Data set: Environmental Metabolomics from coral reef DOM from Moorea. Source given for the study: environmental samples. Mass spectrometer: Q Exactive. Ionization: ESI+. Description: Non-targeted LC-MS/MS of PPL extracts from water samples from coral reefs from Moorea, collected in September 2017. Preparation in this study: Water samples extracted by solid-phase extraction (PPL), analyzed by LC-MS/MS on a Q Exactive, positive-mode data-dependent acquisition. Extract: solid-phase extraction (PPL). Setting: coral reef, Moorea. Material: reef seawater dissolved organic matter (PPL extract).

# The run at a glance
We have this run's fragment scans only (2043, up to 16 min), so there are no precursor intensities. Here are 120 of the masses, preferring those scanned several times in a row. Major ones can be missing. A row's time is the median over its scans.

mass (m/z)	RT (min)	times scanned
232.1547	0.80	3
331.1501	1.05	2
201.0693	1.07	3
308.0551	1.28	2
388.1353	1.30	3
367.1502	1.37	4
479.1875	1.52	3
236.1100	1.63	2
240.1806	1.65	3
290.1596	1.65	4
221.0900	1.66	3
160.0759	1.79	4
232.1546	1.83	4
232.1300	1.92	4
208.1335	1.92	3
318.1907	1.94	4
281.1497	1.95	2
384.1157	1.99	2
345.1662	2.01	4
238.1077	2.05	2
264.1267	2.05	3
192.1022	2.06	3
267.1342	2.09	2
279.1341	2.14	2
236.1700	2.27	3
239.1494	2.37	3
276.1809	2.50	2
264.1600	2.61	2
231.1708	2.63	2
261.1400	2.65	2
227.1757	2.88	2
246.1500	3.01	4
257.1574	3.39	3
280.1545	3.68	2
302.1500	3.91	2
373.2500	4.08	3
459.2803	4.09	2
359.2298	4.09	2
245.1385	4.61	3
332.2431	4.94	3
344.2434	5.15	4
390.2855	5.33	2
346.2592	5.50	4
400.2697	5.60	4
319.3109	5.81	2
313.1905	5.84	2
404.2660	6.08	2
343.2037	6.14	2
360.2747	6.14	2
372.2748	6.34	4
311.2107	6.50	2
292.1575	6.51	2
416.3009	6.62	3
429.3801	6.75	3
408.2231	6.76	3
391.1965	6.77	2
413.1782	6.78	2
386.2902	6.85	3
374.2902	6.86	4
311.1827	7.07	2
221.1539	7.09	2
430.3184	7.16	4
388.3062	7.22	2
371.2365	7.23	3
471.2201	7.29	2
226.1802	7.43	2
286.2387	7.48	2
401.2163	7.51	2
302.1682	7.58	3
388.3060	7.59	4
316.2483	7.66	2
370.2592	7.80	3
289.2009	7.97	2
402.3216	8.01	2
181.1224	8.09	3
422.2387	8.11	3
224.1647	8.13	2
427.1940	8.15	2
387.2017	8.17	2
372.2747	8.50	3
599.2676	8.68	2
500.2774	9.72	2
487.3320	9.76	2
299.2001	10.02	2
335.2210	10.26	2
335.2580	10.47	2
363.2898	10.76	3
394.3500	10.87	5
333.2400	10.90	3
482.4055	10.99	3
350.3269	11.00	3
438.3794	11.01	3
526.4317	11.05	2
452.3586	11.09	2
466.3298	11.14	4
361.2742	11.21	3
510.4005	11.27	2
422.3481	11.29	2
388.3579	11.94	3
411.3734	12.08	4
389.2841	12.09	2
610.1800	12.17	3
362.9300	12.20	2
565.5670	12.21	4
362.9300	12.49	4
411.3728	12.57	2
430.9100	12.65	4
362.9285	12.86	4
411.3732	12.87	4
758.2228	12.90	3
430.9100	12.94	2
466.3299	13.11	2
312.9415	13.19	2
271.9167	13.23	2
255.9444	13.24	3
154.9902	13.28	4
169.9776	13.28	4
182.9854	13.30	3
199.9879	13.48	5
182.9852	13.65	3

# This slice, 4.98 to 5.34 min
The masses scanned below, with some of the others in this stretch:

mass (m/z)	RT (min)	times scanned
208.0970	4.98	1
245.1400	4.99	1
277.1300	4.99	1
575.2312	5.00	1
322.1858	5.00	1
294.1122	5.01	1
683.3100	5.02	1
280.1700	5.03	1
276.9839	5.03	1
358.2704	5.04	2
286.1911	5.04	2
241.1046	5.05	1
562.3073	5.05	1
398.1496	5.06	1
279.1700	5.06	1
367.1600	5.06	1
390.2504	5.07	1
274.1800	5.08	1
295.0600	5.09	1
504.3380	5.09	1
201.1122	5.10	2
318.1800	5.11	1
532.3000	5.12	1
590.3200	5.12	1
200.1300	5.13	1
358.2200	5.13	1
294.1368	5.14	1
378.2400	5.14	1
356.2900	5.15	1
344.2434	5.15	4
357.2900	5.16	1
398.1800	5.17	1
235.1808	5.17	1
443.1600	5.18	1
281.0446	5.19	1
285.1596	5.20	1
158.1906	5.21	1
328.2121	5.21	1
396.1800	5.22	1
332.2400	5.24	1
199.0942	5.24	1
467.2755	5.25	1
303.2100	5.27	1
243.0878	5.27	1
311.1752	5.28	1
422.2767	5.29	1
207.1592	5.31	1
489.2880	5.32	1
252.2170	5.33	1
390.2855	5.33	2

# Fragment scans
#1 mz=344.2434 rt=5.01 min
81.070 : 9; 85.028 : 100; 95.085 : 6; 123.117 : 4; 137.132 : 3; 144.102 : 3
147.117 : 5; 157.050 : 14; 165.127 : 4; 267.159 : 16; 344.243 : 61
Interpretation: Level 3: CAR 11:1;O | C18H33NO5 | [M+H]+.
Peaks: 81.070 C6H9+ | 85.028 C4H5O2+ | 95.085 C7H11+ | 123.117 C9H15+ | 147.117 C11H15+ | 157.050 C7H9O4+ | 165.127 C11H17O+ | 267.159 C15H23O4+ | 344.243 precursor

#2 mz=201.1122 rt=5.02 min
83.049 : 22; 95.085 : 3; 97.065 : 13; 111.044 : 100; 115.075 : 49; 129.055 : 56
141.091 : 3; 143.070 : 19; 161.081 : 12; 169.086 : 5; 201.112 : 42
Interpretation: Composition C10H17O4+; not identified further. Confidence 1.00.
Peaks: 83.049 C5H7O+ | 97.065 C6H9O+ | 111.044 C6H7O2+ (loss of C4H10O2) | 115.075 C6H11O2+ (loss of C4H6O2) | 129.055 C6H9O3+ (loss of C4H8O) | 143.070 C7H11O3+ (loss of C3H6O) | 161.081 C7H13O4+ (loss of C3H4) | 169.086 C9H13O3+ (loss of CH4O) | 201.112 precursor

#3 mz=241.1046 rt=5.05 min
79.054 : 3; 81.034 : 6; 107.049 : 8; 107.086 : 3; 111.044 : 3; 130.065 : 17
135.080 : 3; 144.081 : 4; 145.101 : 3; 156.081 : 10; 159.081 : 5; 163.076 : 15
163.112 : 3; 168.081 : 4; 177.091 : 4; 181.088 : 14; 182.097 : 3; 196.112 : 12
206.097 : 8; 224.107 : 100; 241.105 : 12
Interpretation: Tentative composition C10H18NaO5+. This scan alone may not settle the call. Much of the strong signal is not assigned to this ion.

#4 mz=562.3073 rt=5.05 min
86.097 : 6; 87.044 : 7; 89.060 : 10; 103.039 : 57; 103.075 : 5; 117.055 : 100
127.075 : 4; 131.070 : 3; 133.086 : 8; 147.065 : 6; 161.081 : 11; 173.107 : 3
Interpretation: Tentatively COC(=O)COCCOCCOCCOCCOCCOCCOCCOCCOCCOCC(=O)O (C23H44O14, [M+NH4]+). Confidence 0.62. Class: Carboxylic acids and derivatives.
Peaks: 87.044 C4H7O2+ | 89.060 C4H9O2+ | 103.039 C4H7O3+ | 103.075 C5H11O2+ | 117.055 C5H9O3+ | 133.086 C6H13O3+ | 147.065 C6H11O4+ | 161.081 C7H13O4+
Structure candidates for C23H44O14 [M+NH4]+, most likely first: COC(=O)COCCOCCOCCOCCOCCOCCOCCOCCOCCOCC(=O)O 0.62 | not listed 0.38

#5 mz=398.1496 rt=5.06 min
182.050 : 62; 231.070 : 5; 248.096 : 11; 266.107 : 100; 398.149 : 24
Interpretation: Likely 2-Methylthioribosyl-trans-zeatin, CSc1nc(NCC=C(C)CO)c2ncn(C3OC(CO)C(O)C3O)c2n1 (C16H23N5O5S, [M+H]+). Confidence 0.71.
Peaks: 182.050 C6H8N5S+ | 231.070 C11H11N4S+ | 266.107 C11H16N5OS+ | 398.149 precursor
Structure candidates for C16H23N5O5S [M+H]+, most likely first: 2-Methylthioribosyl-trans-zeatin, CSc1nc(NCC=C(C)CO)c2ncn(C3OC(CO)C(O)C3O)c2n1 0.71 | not listed 0.29

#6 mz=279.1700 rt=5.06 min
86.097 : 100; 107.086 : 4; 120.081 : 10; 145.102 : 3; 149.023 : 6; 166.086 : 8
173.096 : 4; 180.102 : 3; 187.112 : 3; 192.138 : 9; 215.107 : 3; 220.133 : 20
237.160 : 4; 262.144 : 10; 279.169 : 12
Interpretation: Composition C15H23N2O3+; not identified further. Confidence 1.00.
Peaks: 86.097 C5H12N+ | 120.081 C8H10N+ | 149.023 C8H5O3+ | 166.086 C9H12NO2+ | 192.138 C12H18NO+ (loss of C3H5NO2) | 220.133 C13H18NO2+ (loss of C2H5NO) | 262.144 C15H20NO3+ (loss of NH3) | 279.169 precursor

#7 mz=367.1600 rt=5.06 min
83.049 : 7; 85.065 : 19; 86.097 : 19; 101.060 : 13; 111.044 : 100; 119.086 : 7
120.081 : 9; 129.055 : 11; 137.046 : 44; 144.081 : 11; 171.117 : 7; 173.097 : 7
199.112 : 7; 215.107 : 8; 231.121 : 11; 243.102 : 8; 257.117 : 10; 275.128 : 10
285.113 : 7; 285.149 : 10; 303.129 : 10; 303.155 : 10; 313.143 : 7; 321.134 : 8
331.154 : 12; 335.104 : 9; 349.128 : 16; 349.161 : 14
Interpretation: Low-mass fragments fit 144.081 C10H10N+, 137.046 C5H5N4O+, 129.055 C6H9O3+, 120.081 C8H10N+, 119.086 C9H11+, 111.044 C6H7O2+, 101.060 C5H9O2+, 86.097 C5H12N+, 85.065 C5H9O+, 83.049 C5H7O+. Possible markers: 86.097 (leucine or isoleucine immonium). Formula: undetermined. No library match.

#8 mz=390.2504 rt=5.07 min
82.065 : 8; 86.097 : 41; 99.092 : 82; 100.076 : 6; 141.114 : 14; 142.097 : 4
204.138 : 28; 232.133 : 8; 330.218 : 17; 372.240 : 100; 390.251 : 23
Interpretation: Likely formula C20H31N5O3 ([M+H]+, ion C20H32N5O3+). Confidence 0.97. Class: Carboxylic acids and derivatives.
Peaks: 82.065 C5H8N+ | 86.097 C5H12N+ | 99.092 C5H11N2+ | 100.076 C5H10NO+ | 141.114 C6H13N4+ | 142.097 C6H12N3O+ | 204.138 C13H18NO+ | 232.133 C14H18NO2+ | 330.218 C19H28N3O2+ (loss of CH4N2O) | 372.240 C20H30N5O2+ (loss of H2O) | 390.251 precursor
Structure candidates for C20H31N5O3 [M+H]+, most likely first: Bacithrocin A 1, CC(C)CC(=O)NC(Cc1ccccc1)C(=O)NC(C=O)CCCNC(=N)N 0.20 | CC(C)CC(NC(=O)Cc1ccccc1)C(=O)NC(C=O)CCCN=C(N)N 0.13 | not listed 0.67

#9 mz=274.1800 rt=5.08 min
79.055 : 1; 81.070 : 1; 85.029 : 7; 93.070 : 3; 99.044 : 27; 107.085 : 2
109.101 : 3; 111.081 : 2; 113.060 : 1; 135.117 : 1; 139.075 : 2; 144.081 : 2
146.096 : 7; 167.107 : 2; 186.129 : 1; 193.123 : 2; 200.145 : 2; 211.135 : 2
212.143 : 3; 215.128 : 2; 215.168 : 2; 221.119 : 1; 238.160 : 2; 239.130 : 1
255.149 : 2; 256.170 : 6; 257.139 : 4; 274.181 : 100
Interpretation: Likely formula C17H23NO2 ([M+H]+, ion C17H24NO2+). Confidence 0.81.
Peaks: 79.055 C6H7+ | 81.070 C6H9+ | 85.029 C4H5O2+ | 93.070 C7H9+ | 99.044 C5H7O2+ | 107.085 C8H11+ | 109.101 C8H13+ | 111.081 C7H11O+ | 113.060 C6H9O2+ | 135.117 C10H15+ | 139.075 C8H11O2+ | 144.081 C10H10N+ | 146.096 C10H12N+ | 167.107 C10H15O2+ | 193.123 C12H17O2+ (loss of C5H7N) | 212.143 C15H18N+ (loss of C2H6O2) | 256.170 C17H22NO+ (loss of H2O) | 274.181 precursor

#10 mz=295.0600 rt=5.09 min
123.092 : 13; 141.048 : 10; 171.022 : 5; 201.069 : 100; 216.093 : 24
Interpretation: Low-mass fragments fit 123.092 C7H11N2+. Formula candidates: C17H11O5+ 0.39; C9H15N2O7S+ 0.12. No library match.

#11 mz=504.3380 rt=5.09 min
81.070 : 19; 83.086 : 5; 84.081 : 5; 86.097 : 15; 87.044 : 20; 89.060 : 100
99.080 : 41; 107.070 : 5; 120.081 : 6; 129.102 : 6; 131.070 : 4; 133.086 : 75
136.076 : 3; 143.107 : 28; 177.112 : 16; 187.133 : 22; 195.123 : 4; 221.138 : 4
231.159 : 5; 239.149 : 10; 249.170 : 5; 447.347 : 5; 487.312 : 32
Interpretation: Likely formula C22H46O11 ([M+NH4]+, ion C22H50NO11+). Confidence 0.99. Class: Organooxygen compounds.
Peaks: 81.070 C6H9+ | 83.086 C6H11+ | 87.044 C4H7O2+ | 89.060 C4H9O2+ | 99.080 C6H11O+ | 107.070 C4H11O3+ | 131.070 C6H11O3+ | 133.086 C6H13O3+ | 143.107 C8H15O2+ | 177.112 C8H17O4+ | 187.133 C10H19O3+ | 195.123 C8H19O5+ | 231.159 C12H23O4+ | 239.149 C10H23O6+ | 249.170 C12H25O5+ | 487.312 C22H47O11+ (loss of NH3)

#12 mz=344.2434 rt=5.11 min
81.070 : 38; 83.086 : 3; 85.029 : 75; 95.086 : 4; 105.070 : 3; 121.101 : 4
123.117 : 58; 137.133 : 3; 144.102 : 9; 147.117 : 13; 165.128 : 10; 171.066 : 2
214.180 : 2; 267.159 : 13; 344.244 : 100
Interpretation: Level 3: CAR 11:1;O | C18H33NO5 | [M+H]+.
Peaks: 81.070 C6H9+ | 83.086 C6H11+ | 85.029 C4H5O2+ | 95.086 C7H11+ | 105.070 C8H9+ | 121.101 C9H13+ | 123.117 C9H15+ | 137.133 C10H17+ | 144.102 C7H14NO2+ | 147.117 C11H15+ | 165.128 C11H17O+ | 267.159 C15H23O4+ | 344.244 precursor

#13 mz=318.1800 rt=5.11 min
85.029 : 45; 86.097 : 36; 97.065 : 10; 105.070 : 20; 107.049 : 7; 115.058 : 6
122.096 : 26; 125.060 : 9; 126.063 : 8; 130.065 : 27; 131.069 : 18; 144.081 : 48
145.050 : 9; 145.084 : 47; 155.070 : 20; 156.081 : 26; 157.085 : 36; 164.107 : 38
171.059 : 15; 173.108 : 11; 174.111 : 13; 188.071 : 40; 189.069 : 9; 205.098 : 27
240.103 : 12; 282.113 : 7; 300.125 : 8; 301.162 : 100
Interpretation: Low-mass fragments fit 173.108 C11H13N2+, 164.107 C10H14NO+, 156.081 C11H10N+, 155.070 C8H11O3+, 144.081 C10H10N+, 130.065 C9H8N+, 125.060 C7H9O2+, 122.096 C8H12N+, 105.070 C8H9+, 97.065 C6H9O+, 86.097 C5H12N+, 85.029 C4H5O2+. Possible markers: 130.065 (indole methylene), 86.097 (leucine or isoleucine immonium). Formula: undetermined. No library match.

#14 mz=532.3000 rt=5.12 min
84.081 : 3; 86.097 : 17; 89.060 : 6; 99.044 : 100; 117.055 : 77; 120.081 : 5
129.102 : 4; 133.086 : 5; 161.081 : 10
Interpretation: Tentatively O=C(O)CCOCCOCCOCCOCCOCCOCCOCCOCCOCCC(=O)O or a related isomer (C22H42O13, [M+NH4]+). Confidence 0.51.
Peaks: 89.060 C4H9O2+ | 99.044 C5H7O2+ | 117.055 C5H9O3+ | 133.086 C6H13O3+ | 161.081 C7H13O4+
Structure candidates for C22H42O13 [M+NH4]+, most likely first: O=C(O)CCOCCOCCOCCOCCOCCOCCOCCOCCOCCC(=O)O 0.38 | O=C(CCOCCC(=O)OCCOCCOCCOCCO)OCCOCCOCCOCCO (in silico) 0.05 | not listed 0.57

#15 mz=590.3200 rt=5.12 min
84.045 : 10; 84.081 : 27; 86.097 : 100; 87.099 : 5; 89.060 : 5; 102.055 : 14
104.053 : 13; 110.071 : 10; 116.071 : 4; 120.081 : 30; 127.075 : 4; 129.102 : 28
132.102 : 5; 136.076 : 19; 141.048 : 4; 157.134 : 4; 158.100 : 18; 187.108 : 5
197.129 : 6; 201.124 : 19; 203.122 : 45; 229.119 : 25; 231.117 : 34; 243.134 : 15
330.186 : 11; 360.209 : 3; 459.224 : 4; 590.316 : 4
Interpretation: Low-mass fragments fit 136.076 C8H10NO+, 129.102 C6H13N2O+, 120.081 C8H10N+, 110.071 C5H8N3+, 102.055 C4H8NO2+, 89.060 C4H9O2+, 86.097 C5H12N+, 84.081 C5H10N+, 84.045 C4H6NO+. Possible markers: 136.076 (tyrosine immonium), 120.081 (phenylalanine immonium), 84.081 (lysine or pipecolate immonium). Formula: undetermined. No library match.

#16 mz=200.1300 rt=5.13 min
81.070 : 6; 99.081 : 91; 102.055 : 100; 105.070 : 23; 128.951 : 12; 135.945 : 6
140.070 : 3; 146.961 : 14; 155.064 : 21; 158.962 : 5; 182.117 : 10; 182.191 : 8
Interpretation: Low-mass fragments fit 102.055 C4H8NO2+, 99.081 C6H11O+, 81.070 C6H9+. Formula: undetermined. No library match.

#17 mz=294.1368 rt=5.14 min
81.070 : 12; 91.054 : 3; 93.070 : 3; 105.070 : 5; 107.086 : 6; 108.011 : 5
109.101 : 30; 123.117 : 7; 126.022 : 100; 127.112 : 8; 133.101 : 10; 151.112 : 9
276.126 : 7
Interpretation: Tentatively the lipid FA 10:1;O amide of taurine (C12H23NO5S, [M+H]+). Confidence 0.53.
Peaks: 81.070 C6H9+ | 105.070 C8H9+ | 107.086 C8H11+ | 108.011 C2H6NO2S+ | 109.101 C8H13+ | 123.117 C9H15+ | 126.022 C2H8NO3S+ | 127.112 C8H15O+ | 133.101 C10H13+ | 151.112 C10H15O+ | 276.126 C12H22NO4S+ (loss of H2O)

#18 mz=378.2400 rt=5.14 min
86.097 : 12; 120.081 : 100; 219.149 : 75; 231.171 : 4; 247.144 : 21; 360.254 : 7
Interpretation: Tentatively Phe-Leu-Val, CC(C)CC(NC(=O)C(N)Cc1ccccc1)C(=O)NC(C(=O)O)C(C)C or a related isomer (C20H31N3O4, [M+H]+). Confidence 0.52.
Peaks: 86.097 C5H12N+ | 120.081 C8H10N+ | 219.149 C13H19N2O+ | 231.171 C11H23N2O3+ | 247.144 C14H19N2O2+

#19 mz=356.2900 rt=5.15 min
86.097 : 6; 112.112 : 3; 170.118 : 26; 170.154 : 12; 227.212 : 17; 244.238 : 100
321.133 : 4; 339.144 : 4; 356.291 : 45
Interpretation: Likely formula C19H37N3O3 ([M+H]+, ion C19H38N3O3+). Confidence 0.96.
Peaks: 86.097 C5H12N+ | 170.118 C9H16NO2+ | 170.154 C10H20NO+ | 227.212 C13H27N2O+ | 244.238 C13H30N3O+ | 356.291 precursor

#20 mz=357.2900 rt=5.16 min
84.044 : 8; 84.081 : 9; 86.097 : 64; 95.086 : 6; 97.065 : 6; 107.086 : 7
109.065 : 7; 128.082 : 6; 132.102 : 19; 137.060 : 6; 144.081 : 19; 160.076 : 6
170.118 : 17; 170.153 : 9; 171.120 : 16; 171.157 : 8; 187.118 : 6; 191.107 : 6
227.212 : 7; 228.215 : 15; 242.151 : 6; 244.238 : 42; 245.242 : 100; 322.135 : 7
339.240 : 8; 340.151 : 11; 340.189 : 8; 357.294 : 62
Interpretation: Low-mass fragments fit 144.081 C10H10N+, 132.102 C6H14NO2+, 128.082 C5H10N3O+, 109.065 C7H9O+, 107.086 C8H11+, 97.065 C6H9O+, 95.086 C7H11+, 86.097 C5H12N+, 84.081 C5H10N+, 84.044 C4H6NO+. Possible markers: 86.097 (leucine or isoleucine immonium). Formula: undetermined. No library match.

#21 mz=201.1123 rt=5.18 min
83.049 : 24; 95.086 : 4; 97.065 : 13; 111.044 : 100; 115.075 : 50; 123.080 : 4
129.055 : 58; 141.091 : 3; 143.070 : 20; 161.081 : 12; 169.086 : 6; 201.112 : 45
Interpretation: Composition C10H17O4+; not identified further. Confidence 1.00.
Peaks: 83.049 C5H7O+ | 97.065 C6H9O+ | 111.044 C6H7O2+ (loss of C4H10O2) | 115.075 C6H11O2+ (loss of C4H6O2) | 123.080 C8H11O+ (loss of C2H6O3) | 129.055 C6H9O3+ (loss of C4H8O) | 143.070 C7H11O3+ (loss of C3H6O) | 161.081 C7H13O4+ (loss of C3H4) | 169.086 C9H13O3+ (loss of CH4O) | 201.112 precursor

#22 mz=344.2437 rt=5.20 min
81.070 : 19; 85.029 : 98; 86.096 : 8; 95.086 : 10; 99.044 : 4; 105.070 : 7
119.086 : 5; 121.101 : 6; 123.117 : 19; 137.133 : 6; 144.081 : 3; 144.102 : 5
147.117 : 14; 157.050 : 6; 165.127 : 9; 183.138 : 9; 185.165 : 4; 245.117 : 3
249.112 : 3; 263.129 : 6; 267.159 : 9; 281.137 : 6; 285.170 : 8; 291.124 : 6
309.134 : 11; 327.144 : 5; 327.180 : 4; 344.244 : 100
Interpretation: Lipid: CAR 11:1;O (C18H33NO5, [M+H]+).
Peaks: 81.070 C6H9+ | 85.029 C4H5O2+ | 86.096 C5H12N+ | 95.086 C7H11+ | 105.070 C8H9+ | 119.086 C9H11+ | 121.101 C9H13+ | 123.117 C9H15+ | 137.133 C10H17+ | 144.102 C7H14NO2+ | 147.117 C11H15+ | 157.050 C7H9O4+ | 165.127 C11H17O+ | 183.138 C11H19O2+ | 267.159 C15H23O4+ | 285.170 C15H25O5+ (loss of C3H9N) | 344.244 precursor

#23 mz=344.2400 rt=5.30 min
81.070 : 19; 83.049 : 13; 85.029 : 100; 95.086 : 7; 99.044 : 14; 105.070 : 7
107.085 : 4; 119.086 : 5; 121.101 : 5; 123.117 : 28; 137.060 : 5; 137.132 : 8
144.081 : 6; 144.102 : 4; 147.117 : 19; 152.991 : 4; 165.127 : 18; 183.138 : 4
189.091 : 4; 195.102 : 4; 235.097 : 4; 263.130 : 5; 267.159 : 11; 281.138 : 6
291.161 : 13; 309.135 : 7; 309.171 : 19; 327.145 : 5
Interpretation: Low-mass fragments fit 147.117 C11H15+, 144.081 C10H10N+, 137.132 C10H17+, 123.117 C9H15+, 121.101 C9H13+, 105.070 C8H9+, 99.044 C5H7O2+, 95.086 C7H11+, 85.029 C4H5O2+, 83.049 C5H7O+, 81.070 C6H9+. Formula: undetermined. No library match.

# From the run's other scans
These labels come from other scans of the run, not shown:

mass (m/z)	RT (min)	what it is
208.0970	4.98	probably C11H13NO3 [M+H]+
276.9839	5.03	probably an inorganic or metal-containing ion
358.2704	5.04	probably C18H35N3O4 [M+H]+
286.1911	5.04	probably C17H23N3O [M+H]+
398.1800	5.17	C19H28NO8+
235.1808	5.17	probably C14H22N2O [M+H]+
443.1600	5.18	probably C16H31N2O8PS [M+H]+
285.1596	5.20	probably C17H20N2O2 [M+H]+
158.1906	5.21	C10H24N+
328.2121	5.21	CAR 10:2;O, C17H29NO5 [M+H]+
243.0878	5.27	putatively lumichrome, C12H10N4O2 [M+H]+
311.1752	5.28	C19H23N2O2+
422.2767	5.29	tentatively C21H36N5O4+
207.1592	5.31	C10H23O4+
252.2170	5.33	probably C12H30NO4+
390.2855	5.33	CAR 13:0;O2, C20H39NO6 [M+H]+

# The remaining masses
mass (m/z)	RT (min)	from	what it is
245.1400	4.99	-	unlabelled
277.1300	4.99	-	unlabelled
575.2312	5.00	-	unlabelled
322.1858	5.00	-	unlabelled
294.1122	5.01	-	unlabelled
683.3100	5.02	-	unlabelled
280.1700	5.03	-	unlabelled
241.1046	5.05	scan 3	tentatively C10H18NaO5+ (the spectrum may be mixed)
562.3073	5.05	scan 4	tentatively COC(=O)COCCOCCOCCOCCOCCOCCOCCOCCOCCOCC(=O)O, C23H44O14 [M+NH4]+, usually a lab contaminant
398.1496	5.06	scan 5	likely 2-Methylthioribosyl-trans-zeatin, C16H23N5O5S [M+H]+
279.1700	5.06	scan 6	C15H23N2O3+
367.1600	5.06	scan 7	unlabelled
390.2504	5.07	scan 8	probably C20H31N5O3 [M+H]+
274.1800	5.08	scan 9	probably C17H23NO2 [M+H]+
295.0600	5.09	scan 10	unlabelled
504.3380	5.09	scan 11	probably C22H46O11 [M+NH4]+
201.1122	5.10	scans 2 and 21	C10H17O4+
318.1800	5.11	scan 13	unlabelled
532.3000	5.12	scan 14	tentatively O=C(O)CCOCCOCCOCCOCCOCCOCCOCCOCCOCCC(=O)O or an isomer, C22H42O13 [M+NH4]+, usually a lab contaminant
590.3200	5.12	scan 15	unlabelled
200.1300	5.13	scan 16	unlabelled
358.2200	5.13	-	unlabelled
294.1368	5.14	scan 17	tentatively FA 10:1;O amide of taurine, C12H23NO5S [M+H]+
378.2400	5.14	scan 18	tentatively Phe-Leu-Val or an isomer, C20H31N3O4 [M+H]+
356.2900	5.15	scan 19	probably C19H37N3O3 [M+H]+
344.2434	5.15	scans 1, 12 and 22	CAR 11:1;O, C18H33NO5 [M+H]+
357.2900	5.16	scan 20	unlabelled
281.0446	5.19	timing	probably [M+K]+ of the molecule that gives 243.0878 (putatively lumichrome)
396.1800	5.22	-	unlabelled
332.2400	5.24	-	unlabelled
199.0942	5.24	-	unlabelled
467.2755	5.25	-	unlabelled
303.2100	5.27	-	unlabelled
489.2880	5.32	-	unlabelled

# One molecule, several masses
- At 5.27 min, 2 masses probably come from one molecule, putatively lumichrome (C12H10N4O2): 243.0878 [M+H]+ and 281.0446 [M+K]+.